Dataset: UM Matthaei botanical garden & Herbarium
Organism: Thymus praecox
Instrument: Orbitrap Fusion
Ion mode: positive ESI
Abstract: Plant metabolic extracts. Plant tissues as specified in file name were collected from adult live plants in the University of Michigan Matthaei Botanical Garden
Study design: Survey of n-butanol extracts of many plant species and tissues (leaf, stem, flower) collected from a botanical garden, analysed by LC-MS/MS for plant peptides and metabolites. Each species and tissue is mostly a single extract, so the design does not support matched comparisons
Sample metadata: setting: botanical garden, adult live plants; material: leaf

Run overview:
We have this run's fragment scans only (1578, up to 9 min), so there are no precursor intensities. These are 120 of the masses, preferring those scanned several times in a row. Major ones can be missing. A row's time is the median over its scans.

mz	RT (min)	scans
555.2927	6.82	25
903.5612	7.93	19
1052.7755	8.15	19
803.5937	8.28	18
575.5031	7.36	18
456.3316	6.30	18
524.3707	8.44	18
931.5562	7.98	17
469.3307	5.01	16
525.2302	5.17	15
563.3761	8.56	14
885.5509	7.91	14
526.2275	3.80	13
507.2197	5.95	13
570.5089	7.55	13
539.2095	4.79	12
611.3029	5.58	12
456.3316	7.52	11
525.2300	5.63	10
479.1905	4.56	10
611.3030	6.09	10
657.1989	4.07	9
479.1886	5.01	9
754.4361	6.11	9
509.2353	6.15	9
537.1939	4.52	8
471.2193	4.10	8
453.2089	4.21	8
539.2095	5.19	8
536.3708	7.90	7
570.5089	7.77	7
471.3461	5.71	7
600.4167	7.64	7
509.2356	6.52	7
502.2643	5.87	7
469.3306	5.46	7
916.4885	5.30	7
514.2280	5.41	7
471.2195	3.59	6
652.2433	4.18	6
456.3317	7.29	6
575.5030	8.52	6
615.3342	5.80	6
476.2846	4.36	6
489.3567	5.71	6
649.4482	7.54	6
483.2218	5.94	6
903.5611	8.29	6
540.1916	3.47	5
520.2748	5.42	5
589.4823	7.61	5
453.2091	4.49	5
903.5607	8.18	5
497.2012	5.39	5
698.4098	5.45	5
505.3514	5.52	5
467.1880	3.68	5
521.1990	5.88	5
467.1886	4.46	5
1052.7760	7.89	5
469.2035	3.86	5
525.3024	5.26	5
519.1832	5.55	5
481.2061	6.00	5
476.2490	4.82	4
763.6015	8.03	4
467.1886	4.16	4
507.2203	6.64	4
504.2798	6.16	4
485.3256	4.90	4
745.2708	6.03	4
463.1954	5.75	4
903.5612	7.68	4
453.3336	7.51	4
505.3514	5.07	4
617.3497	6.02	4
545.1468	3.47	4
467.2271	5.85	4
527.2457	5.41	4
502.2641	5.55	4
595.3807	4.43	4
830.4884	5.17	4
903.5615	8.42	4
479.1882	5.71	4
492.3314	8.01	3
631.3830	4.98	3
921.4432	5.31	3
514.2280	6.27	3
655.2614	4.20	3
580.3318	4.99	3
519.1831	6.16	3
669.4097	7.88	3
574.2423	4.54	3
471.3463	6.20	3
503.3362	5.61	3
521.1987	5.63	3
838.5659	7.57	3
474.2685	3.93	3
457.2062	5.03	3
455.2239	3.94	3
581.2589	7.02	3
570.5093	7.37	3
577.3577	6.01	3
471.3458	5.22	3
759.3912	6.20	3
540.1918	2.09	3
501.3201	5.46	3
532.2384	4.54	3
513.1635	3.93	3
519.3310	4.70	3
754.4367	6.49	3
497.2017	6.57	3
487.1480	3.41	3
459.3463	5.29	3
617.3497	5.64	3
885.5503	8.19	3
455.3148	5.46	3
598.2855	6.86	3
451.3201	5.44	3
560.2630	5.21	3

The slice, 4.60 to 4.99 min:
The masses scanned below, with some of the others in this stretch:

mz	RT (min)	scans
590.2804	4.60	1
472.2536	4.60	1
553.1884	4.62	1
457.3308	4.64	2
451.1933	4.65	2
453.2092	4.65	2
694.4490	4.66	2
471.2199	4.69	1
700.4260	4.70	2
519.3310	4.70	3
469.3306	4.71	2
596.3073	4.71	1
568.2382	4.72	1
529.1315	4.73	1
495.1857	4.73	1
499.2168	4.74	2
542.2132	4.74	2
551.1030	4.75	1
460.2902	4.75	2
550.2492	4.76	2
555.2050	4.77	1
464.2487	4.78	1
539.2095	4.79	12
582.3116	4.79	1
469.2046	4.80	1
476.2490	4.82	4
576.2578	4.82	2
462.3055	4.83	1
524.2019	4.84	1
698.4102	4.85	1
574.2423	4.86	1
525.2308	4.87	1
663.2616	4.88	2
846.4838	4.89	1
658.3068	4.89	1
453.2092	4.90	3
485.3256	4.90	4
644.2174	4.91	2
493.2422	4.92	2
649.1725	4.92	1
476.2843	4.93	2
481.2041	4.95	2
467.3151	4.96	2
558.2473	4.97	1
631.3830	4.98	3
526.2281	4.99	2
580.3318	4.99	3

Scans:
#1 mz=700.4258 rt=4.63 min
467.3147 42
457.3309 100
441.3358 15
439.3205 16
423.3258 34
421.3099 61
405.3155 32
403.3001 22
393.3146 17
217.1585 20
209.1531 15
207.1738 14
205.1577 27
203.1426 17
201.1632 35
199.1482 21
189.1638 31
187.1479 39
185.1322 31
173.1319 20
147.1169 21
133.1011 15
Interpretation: By mass alone: 147.1169 C11H15+, 133.1011 C10H13+. Formula: undetermined. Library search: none.

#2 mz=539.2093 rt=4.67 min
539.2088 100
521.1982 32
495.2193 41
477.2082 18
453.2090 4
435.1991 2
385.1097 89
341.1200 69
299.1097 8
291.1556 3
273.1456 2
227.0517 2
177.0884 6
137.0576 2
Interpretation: C24H36NaO12+; most likely C24H36O12 as [M+Na]+. No structure assigned.

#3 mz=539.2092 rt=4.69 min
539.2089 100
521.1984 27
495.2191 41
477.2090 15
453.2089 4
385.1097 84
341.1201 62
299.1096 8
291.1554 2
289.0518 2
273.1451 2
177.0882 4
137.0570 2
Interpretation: C24H36NaO12+; most likely C24H36O12 as [M+Na]+. No structure assigned.

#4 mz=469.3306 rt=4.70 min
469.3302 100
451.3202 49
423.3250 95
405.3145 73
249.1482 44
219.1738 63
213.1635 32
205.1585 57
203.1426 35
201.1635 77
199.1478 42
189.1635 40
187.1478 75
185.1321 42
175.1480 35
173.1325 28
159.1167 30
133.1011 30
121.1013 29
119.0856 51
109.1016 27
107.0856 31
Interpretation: Ion formula C30H45O4+; adduct and structure open. Confidence 1.00. Likely class: Prenol lipids.
Fragment ions: 107.0856 = C8H11+ | 109.1016 = C8H13+ | 119.0856 = C9H11+ | 121.1013 = C9H13+ | 133.1011 = C10H13+ | 159.1167 = C12H15+ | 173.1325 = C13H17+ | 175.1480 = C13H19+ | 185.1321 = C14H17+ | 187.1478 = C14H19+ | 189.1635 = C14H21+ | 199.1478 = C15H19+ | 201.1635 = C15H21+ | 203.1426 = C14H19O+ | 205.1585 = C14H21O+ | 213.1635 = C16H21+ | 249.1482 = C15H21O3+ | 451.3202 = C30H43O3+ loss of H2O | 469.3302 = C30H45O4+ (precursor)

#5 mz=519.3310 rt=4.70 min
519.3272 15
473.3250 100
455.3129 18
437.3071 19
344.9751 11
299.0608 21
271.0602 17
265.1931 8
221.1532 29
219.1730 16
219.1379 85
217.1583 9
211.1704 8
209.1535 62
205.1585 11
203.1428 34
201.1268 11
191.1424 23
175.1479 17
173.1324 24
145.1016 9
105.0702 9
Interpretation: Ion formula C30H47O7+; adduct and structure open. Confidence 1.00.
Fragment ions: 105.0702 = C8H9+ | 145.1016 = C11H13+ | 173.1324 = C13H17+ | 175.1479 = C13H19+ | 203.1428 = C14H19O+ | 205.1585 = C14H21O+ | 209.1535 = C13H21O2+ | 211.1704 = C13H23O2+ | 217.1583 = C15H21O+ | 219.1379 = C14H19O2+ | 221.1532 = C14H21O2+ | 271.0602 = C15H11O5+ | 437.3071 = C29H41O3+ | 519.3272 = C30H47O7+ (precursor)

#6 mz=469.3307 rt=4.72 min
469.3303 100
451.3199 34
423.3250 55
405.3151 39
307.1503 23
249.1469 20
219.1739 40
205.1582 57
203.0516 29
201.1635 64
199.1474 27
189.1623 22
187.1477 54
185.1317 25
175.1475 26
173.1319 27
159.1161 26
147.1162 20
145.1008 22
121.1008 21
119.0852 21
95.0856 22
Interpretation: Ion formula C30H45O4+; adduct and structure open.

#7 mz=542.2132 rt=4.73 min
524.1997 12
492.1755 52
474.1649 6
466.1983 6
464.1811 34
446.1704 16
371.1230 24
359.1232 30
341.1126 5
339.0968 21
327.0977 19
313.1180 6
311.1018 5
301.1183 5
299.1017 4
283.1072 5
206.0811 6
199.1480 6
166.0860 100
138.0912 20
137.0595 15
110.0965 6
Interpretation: C27H32N3O9+; most likely C27H31N3O9 as [M+H]+. No structure assigned. Confidence 0.98.
Fragment ions: 110.0965 = C7H12N+ | 137.0595 = C8H9O2+ | 138.0912 = C8H12NO+ | 166.0860 = C9H12NO2+ | 199.1480 = C15H19+ | 206.0811 = C11H12NO3+ | 301.1183 = C16H17N2O4+ | 313.1180 = C17H17N2O4+ | 327.0977 = C17H15N2O5+ | 339.0968 = C15H17NO8+• | 359.1232 = C18H19N2O6+ | 371.1230 = C16H21NO9+• | 446.1704 = C25H24N3O5+ | 464.1811 = C25H26N3O6+ loss of C2H6O3 | 466.1983 = C25H28N3O6+ loss of C2H4O3

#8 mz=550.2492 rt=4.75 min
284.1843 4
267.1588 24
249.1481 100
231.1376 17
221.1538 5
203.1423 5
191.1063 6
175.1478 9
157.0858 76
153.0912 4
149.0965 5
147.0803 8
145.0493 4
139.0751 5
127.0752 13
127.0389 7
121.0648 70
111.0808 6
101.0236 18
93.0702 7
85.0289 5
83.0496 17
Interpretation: C24H40NO13+; most likely C24H36O13 as [M+NH4]+. No structure assigned. Confidence 0.99.
Fragment ions: 83.0496 = C5H7O+ | 85.0289 = C4H5O2+ | 93.0702 = C7H9+ | 101.0236 = C4H5O3+ | 111.0808 = C7H11O+ | 121.0648 = C8H9O+ | 127.0389 = C6H7O3+ | 127.0752 = C7H11O2+ | 139.0751 = C8H11O2+ | 147.0803 = C10H11O+ | 149.0965 = C10H13O+ | 157.0858 = C8H13O3+ | 175.1478 = C13H19+ | 191.1063 = C12H15O2+ | 221.1538 = C14H21O2+ | 231.1376 = C15H19O2+ | 267.1588 = C15H23O4+

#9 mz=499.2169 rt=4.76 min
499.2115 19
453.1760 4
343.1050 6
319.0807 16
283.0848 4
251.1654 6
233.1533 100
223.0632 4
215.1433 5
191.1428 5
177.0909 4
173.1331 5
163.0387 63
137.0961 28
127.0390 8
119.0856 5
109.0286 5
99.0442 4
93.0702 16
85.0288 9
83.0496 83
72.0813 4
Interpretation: C24H35O11+; most likely C24H34O11 as [M+H]+. No structure assigned. Confidence 0.73.
Fragment ions: 83.0496 = C5H7O+ | 85.0288 = C4H5O2+ | 93.0702 = C7H9+ | 109.0286 = C6H5O2+ | 119.0856 = C9H11+ | 127.0390 = C6H7O3+ | 137.0961 = C9H13O+ | 163.0387 = C9H7O3+ | 173.1331 = C13H17+ | 191.1428 = C13H19O+ | 215.1433 = C15H19O+ | 233.1533 = C15H21O2+ | 251.1654 = C15H23O3+

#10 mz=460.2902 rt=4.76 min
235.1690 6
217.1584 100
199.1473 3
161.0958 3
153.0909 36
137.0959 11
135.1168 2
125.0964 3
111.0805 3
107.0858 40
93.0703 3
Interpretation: Ion formula probably C23H42NO8+. Confidence 0.51.
Fragment ions: 107.0858 = C8H11+ | 137.0959 = C9H13O+ | 153.0909 = C9H13O2+ | 217.1584 = C15H21O+ | 235.1690 = C15H23O2+

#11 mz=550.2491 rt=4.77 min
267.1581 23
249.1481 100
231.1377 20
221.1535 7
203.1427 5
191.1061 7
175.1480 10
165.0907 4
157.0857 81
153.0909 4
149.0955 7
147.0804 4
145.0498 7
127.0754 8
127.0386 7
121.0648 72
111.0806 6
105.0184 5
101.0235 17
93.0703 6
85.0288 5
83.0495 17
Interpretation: C24H40NO13+; most likely C24H36O13 as [M+NH4]+. No structure assigned. Confidence 0.99.
Fragment ions: 83.0495 = C5H7O+ | 85.0288 = C4H5O2+ | 93.0703 = C7H9+ | 101.0235 = C4H5O3+ | 105.0184 = C3H5O4+ | 111.0806 = C7H11O+ | 121.0648 = C8H9O+ | 127.0386 = C6H7O3+ | 127.0754 = C7H11O2+ | 145.0498 = C6H9O4+ | 149.0955 = C10H13O+ | 157.0857 = C8H13O3+ | 175.1480 = C13H19+ | 203.1427 = C14H19O+ | 221.1535 = C14H21O2+ | 231.1377 = C15H19O2+

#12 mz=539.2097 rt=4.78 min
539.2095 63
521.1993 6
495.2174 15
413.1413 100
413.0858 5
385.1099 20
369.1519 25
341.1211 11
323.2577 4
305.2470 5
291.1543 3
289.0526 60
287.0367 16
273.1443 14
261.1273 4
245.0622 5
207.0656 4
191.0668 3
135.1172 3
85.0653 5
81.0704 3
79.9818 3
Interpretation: Ion formula probably C24H36NaO12+. Confidence 0.64.
Fragment ions: 85.0653 = C5H9O+ | 261.1273 = C19H17O+ | 289.0526 = C9H14NaO9+ | 341.1211 = C14H22NaO8+ | 369.1519 = C16H26NaO8+ | 413.1413 = C17H26NaO10+ | 521.1993 = C24H34NaO11+ loss of H2O | 539.2095 = C24H36NaO12+ (precursor)

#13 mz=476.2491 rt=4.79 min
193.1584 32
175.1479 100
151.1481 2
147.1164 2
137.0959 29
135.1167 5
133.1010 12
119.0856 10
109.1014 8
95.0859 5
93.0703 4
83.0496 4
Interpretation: C22H38NO10+; most likely C22H34O10 as [M+NH4]+. No structure assigned. Confidence 0.96.
Fragment ions: 95.0859 = C7H11+ | 109.1014 = C8H13+ | 119.0856 = C9H11+ | 133.1010 = C10H13+ | 135.1167 = C10H15+ | 137.0959 = C9H13O+ | 175.1479 = C13H19+ | 193.1584 = C13H21O+
Possible structures for C22H34O10 [M+NH4]+ (probability): 0.26 CC1=CC(=O)CC(C)(C)C1CCC(C)OC1OC(COC(=O)CC(=O)O)C(O)C(O)C1O | 0.74 something else

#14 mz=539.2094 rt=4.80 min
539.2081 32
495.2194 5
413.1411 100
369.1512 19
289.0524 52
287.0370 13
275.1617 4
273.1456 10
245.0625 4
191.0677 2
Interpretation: Ion formula probably C24H36NaO12+.

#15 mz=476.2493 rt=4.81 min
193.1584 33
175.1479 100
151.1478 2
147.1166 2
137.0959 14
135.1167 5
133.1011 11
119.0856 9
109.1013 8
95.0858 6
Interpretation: C22H38NO10+; most likely C22H34O10 as [M+NH4]+. No structure assigned. Confidence 0.97.
Fragment ions: 95.0858 = C7H11+ | 109.1013 = C8H13+ | 119.0856 = C9H11+ | 133.1011 = C10H13+ | 135.1167 = C10H15+ | 137.0959 = C9H13O+ | 175.1479 = C13H19+ | 193.1584 = C13H21O+
Possible structures for C22H34O10 [M+NH4]+ (probability): 0.26 CC1=CC(=O)CC(C)(C)C1CCC(C)OC1OC(COC(=O)CC(=O)O)C(O)C(O)C1O | 0.74 something else

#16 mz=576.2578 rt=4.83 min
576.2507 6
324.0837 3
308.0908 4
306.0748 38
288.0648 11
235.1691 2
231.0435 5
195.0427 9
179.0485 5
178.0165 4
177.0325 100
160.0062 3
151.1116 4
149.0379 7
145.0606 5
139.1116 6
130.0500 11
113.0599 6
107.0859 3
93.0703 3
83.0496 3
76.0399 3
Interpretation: By mass alone: 145.0606 C5H9N2O3+, 130.0500 C5H8NO3+, 113.0599 C6H9O2+. Formula: undetermined. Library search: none.

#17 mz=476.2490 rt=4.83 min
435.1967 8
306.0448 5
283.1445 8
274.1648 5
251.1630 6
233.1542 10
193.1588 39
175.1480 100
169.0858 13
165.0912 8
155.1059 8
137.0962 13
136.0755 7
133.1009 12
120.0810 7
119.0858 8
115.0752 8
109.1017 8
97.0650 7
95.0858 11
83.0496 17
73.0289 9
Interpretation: C22H38NO10+; most likely C22H34O10 as [M+NH4]+. No structure assigned. Confidence 0.89.
Fragment ions: 73.0289 = C3H5O2+ | 83.0496 = C5H7O+ | 95.0858 = C7H11+ | 97.0650 = C6H9O+ | 109.1017 = C8H13+ | 115.0752 = C6H11O2+ | 119.0858 = C9H11+ | 133.1009 = C10H13+ | 137.0962 = C9H13O+ | 165.0912 = C10H13O2+ | 169.0858 = C9H13O3+ | 175.1480 = C13H19+ | 193.1588 = C13H21O+ | 233.1542 = C15H21O2+ | 274.1648 = C13H24NO5+
Possible structures for C22H34O10 [M+NH4]+ (probability): 0.25 CC1=CC(=O)CC(C)(C)C1CCC(C)OC1OC(COC(=O)CC(=O)O)C(O)C(O)C1O | 0.75 something else

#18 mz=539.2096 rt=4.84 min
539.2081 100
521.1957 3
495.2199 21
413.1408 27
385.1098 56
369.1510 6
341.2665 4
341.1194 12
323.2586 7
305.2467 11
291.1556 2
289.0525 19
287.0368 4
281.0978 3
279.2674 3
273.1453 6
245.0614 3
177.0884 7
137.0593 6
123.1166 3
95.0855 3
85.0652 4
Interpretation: Ion formula probably C24H36NaO12+.

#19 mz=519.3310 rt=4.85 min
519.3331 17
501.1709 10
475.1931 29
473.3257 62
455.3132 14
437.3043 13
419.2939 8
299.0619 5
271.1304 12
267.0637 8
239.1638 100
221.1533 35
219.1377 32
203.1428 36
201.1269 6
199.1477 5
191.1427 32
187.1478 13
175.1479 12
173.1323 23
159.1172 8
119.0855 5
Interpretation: C30H47O7+; most likely C30H46O7 as [M+H]+. No structure assigned. Confidence 0.87.
Fragment ions: 119.0855 = C9H11+ | 159.1172 = C12H15+ | 173.1323 = C13H17+ | 175.1479 = C13H19+ | 187.1478 = C14H19+ | 191.1427 = C13H19O+ | 199.1477 = C15H19+ | 203.1428 = C14H19O+ | 219.1377 = C14H19O2+ | 221.1533 = C14H21O2+ | 419.2939 = C29H39O2+ | 473.3257 = C29H45O5+ loss of CH2O2 | 519.3331 = C30H47O7+ (precursor)

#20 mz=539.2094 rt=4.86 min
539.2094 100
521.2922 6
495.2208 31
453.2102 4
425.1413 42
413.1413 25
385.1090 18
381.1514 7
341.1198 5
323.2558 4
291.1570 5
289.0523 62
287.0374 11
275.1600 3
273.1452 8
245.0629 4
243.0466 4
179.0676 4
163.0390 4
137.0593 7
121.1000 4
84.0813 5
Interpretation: Ion formula probably C24H36NaO12+. Confidence 0.81.
Fragment ions: 137.0593 = C8H9O2+ | 163.0390 = C9H7O3+ | 179.0676 = C8H12NaO3+ | 245.0629 = C8H14NaO7+ | 287.0374 = C9H12NaO9+ | 291.1570 = C15H24NaO4+ | 413.1413 = C17H26NaO10+ | 425.1413 = C18H26NaO10+ | 453.2102 = C21H34NaO9+ loss of C3H2O3 | 495.2208 = C23H36NaO10+ loss of CO2 | 539.2094 = C24H36NaO12+ (precursor)

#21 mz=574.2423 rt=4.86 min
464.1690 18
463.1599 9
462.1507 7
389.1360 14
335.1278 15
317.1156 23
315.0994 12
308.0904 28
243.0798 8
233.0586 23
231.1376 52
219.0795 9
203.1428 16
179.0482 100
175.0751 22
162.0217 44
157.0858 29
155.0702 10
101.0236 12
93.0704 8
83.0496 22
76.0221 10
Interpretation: C25H40N3O10S+; most likely C25H39N3O10S as [M+H]+. No structure assigned. Confidence 0.85. Likely class: Carboxylic acids and derivatives.
Fragment ions: 76.0221 = C2H6NS+ | 83.0496 = C5H7O+ | 93.0704 = C7H9+ | 101.0236 = C4H5O3+ | 155.0702 = C8H11O3+ | 157.0858 = C8H13O3+ | 175.0751 = C11H11O2+ | 203.1428 = C14H19O+ | 308.0904 = C15H16O7+• | 335.1278 = C13H23N2O6S+

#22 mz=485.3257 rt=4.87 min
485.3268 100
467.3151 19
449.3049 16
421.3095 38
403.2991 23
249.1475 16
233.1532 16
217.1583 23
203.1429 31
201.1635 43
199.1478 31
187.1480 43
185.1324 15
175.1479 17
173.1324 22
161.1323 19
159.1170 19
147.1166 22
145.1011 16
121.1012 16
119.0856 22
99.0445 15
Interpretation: Level 3: related to the [M+H]+ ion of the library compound, C=C(C)C1CCC2(C(=O)O)CCC3(C)C(CCC4C5(C)CCC(=O)C(C)(C)C5C(O)CC43C)C12, with +O -H2 (+13.9793 Da). (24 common, 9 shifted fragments) Likely C30H44O5, observed as [M+H]+. The link is tentative.
Fragment ions: 119.0856 = C9H11+ | 121.1012 = C9H13+ | 145.1011 = C11H13+ | 147.1166 = C11H15+ | 159.1170 = C12H15+ | 161.1323 = C12H17+ | 173.1324 = C13H17+ | 175.1479 = C13H19+ | 185.1324 = C14H17+ | 187.1480 = C14H19+ | 199.1478 = C15H19+ | 201.1635 = C15H21+ | 203.1429 = C14H19O+ | 217.1583 = C15H21O+ | 403.2991 = C29H39O+ | 421.3095 = C29H41O2+ loss of CH2O2 + H2O | 449.3049 = C30H41O3+ loss of 2 H2O | 467.3151 = C30H43O4+ loss of H2O | 485.3268 = C30H45O5+ (precursor)

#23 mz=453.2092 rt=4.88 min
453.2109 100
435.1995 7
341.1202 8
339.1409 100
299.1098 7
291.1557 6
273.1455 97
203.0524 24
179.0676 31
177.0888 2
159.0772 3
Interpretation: C21H34NaO9+; most likely C21H34O9 as [M+Na]+. No structure assigned. Confidence 0.97.
Fragment ions: 179.0676 = C8H12NaO3+ | 203.0524 = C6H12NaO6+ | 299.1098 = C12H20NaO7+ | 339.1409 = C15H24NaO7+ | 341.1202 = C14H22NaO8+ | 435.1995 = C21H32NaO8+ loss of H2O | 453.2109 = C21H34NaO9+ (precursor)

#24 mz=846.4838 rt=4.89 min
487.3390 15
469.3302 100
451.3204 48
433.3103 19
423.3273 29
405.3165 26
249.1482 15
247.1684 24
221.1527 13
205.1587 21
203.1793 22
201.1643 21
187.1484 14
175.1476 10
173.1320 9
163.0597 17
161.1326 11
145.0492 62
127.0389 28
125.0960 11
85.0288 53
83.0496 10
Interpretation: C42H72NO16+; most likely C42H68O16 as [M+NH4]+. No structure assigned. Confidence 0.98. Likely class: Prenol lipids.
Fragment ions: 83.0496 = C5H7O+ | 85.0288 = C4H5O2+ | 125.0960 = C8H13O+ | 127.0389 = C6H7O3+ | 145.0492 = C6H9O4+ | 161.1326 = C12H17+ | 163.0597 = C6H11O5+ | 173.1320 = C13H17+ | 187.1484 = C14H19+ | 201.1643 = C15H21+ | 203.1793 = C15H23+ | 205.1587 = C14H21O+ | 249.1482 = C15H21O3+ | 405.3165 = C29H41O+ | 423.3273 = C29H43O2+ | 433.3103 = C30H41O2+ | 451.3204 = C30H43O3+

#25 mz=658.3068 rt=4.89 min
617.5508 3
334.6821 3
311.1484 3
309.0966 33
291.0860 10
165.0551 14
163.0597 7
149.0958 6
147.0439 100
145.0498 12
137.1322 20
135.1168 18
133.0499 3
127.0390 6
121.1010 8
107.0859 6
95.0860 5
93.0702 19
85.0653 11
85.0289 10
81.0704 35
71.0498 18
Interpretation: C31H48NO14+; most likely C31H44O14 as [M+NH4]+. No structure assigned. Confidence 0.99. Likely class: Fatty Acyls.
Fragment ions: 71.0498 = C4H7O+ | 81.0704 = C6H9+ | 85.0289 = C4H5O2+ | 85.0653 = C5H9O+ | 93.0702 = C7H9+ | 95.0860 = C7H11+ | 107.0859 = C8H11+ | 121.1010 = C9H13+ | 127.0390 = C6H7O3+ | 135.1168 = C10H15+ | 137.1322 = C10H17+ | 145.0498 = C6H9O4+ | 147.0439 = C9H7O2+ | 149.0958 = C10H13O+ | 163.0597 = C6H11O5+ | 165.0551 = C9H9O3+ | 291.0860 = C15H15O6+ | 309.0966 = C15H17O7+

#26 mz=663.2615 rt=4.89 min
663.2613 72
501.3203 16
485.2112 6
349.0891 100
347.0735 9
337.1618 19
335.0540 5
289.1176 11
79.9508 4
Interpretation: Elutes with scan 25, and together they fit one molecule, C31H44O14, as [M+NH4]+ there and [M+Na]+ here. That would make the ion C31H44NaO14+.
Fragment ions: 337.1618 = C16H26NaO6+ | 347.0735 = C15H16NaO8+ | 349.0891 = C15H18NaO8+ | 663.2613 = C31H44NaO14+ (precursor)

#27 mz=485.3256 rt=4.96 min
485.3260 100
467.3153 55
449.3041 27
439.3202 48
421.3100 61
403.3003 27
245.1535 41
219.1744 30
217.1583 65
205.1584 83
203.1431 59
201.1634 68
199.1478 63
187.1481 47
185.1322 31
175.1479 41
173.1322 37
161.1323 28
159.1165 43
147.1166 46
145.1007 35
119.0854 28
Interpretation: Ion formula C30H45O5+; adduct and structure open. Confidence 1.00. Likely class: Prenol lipids.
Fragment ions: 119.0854 = C9H11+ | 145.1007 = C11H13+ | 147.1166 = C11H15+ | 159.1165 = C12H15+ | 161.1323 = C12H17+ | 173.1322 = C13H17+ | 175.1479 = C13H19+ | 185.1322 = C14H17+ | 187.1481 = C14H19+ | 199.1478 = C15H19+ | 201.1634 = C15H21+ | 203.1431 = C14H19O+ | 205.1584 = C14H21O+ | 217.1583 = C15H21O+ | 219.1744 = C15H23O+ | 245.1535 = C16H21O2+ | 403.3003 = C29H39O+ | 421.3100 = C29H41O2+ loss of CH2O2 + H2O | 439.3202 = C29H43O3+ loss of CH2O2 | 467.3153 = C30H43O4+ loss of H2O | 485.3260 = C30H45O5+ (precursor)

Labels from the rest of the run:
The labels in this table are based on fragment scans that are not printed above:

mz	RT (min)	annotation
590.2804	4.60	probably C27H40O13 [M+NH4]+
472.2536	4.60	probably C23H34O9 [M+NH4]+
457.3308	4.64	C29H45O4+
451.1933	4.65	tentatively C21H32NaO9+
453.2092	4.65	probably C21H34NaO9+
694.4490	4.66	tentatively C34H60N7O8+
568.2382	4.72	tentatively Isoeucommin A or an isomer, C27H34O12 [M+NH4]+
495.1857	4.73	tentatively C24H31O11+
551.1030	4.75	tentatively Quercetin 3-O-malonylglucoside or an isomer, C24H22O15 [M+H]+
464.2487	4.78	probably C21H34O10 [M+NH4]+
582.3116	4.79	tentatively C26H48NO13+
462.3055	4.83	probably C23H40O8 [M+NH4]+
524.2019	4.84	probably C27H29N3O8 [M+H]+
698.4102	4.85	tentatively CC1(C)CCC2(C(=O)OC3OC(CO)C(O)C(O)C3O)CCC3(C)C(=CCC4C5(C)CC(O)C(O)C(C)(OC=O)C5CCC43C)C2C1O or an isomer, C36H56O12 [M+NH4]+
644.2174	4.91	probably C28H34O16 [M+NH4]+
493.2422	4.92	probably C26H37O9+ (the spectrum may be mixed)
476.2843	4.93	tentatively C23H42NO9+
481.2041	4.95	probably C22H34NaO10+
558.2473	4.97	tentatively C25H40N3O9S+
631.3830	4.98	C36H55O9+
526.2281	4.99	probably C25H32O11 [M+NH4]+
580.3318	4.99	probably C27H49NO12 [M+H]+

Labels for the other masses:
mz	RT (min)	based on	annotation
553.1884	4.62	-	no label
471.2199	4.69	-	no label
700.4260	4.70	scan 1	no label
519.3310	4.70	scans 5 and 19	probably C30H46O7 [M+H]+
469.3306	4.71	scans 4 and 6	C30H45O4+
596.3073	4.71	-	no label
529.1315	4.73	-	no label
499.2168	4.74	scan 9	probably C24H34O11 [M+H]+
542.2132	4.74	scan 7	probably C27H31N3O9 [M+H]+
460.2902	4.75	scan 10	tentatively C23H42NO8+
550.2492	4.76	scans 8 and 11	probably C24H36O13 [M+NH4]+
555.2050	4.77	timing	probably [M+Na]+ of the molecule that gives 550.2492 (C24H36O13)
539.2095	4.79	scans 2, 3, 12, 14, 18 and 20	probably C24H36O12 [M+Na]+
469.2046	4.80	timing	probably [M+Na]+ of the molecule that gives 464.2487 (C21H34O10)
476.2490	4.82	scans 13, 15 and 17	probably C22H34O10 [M+NH4]+
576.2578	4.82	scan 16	no label
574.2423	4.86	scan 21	probably C25H39N3O10S [M+H]+
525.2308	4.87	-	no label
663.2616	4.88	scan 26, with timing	probably [M+Na]+ of the molecule that gives 658.3068 (C31H44O14)
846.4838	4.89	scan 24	probably C42H68O16 [M+NH4]+
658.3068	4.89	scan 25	probably C31H44O14 [M+NH4]+
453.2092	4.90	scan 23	probably C21H34O9 [M+Na]+
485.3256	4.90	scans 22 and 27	probably C30H44O5 [M+H]+
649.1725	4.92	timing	probably [M+Na]+ of the molecule that gives 644.2174 (C28H34O16)
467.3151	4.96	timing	probably [M+H-H2O]+ of the molecule that gives 485.3256 (C30H44O5)

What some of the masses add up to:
- At 4.76 min, 2 masses probably come from one molecule, C24H36O13: 550.2492 [M+NH4]+ and 555.2050 [M+Na]+.
- At 4.78 min, 2 masses probably come from one molecule, C21H34O10: 464.2487 [M+NH4]+ and 469.2046 [M+Na]+.
- At 4.89 min, 2 masses probably come from one molecule, C31H44O14: 658.3068 [M+NH4]+ and 663.2616 [M+Na]+.
- At 4.90 min, 2 masses probably come from one molecule, C30H44O5: 485.3256 [M+H]+ and 467.3151 [M+H-H2O]+.
- At 4.91 min, 2 masses probably come from one molecule, C28H34O16: 644.2174 [M+NH4]+ and 649.1725 [M+Na]+.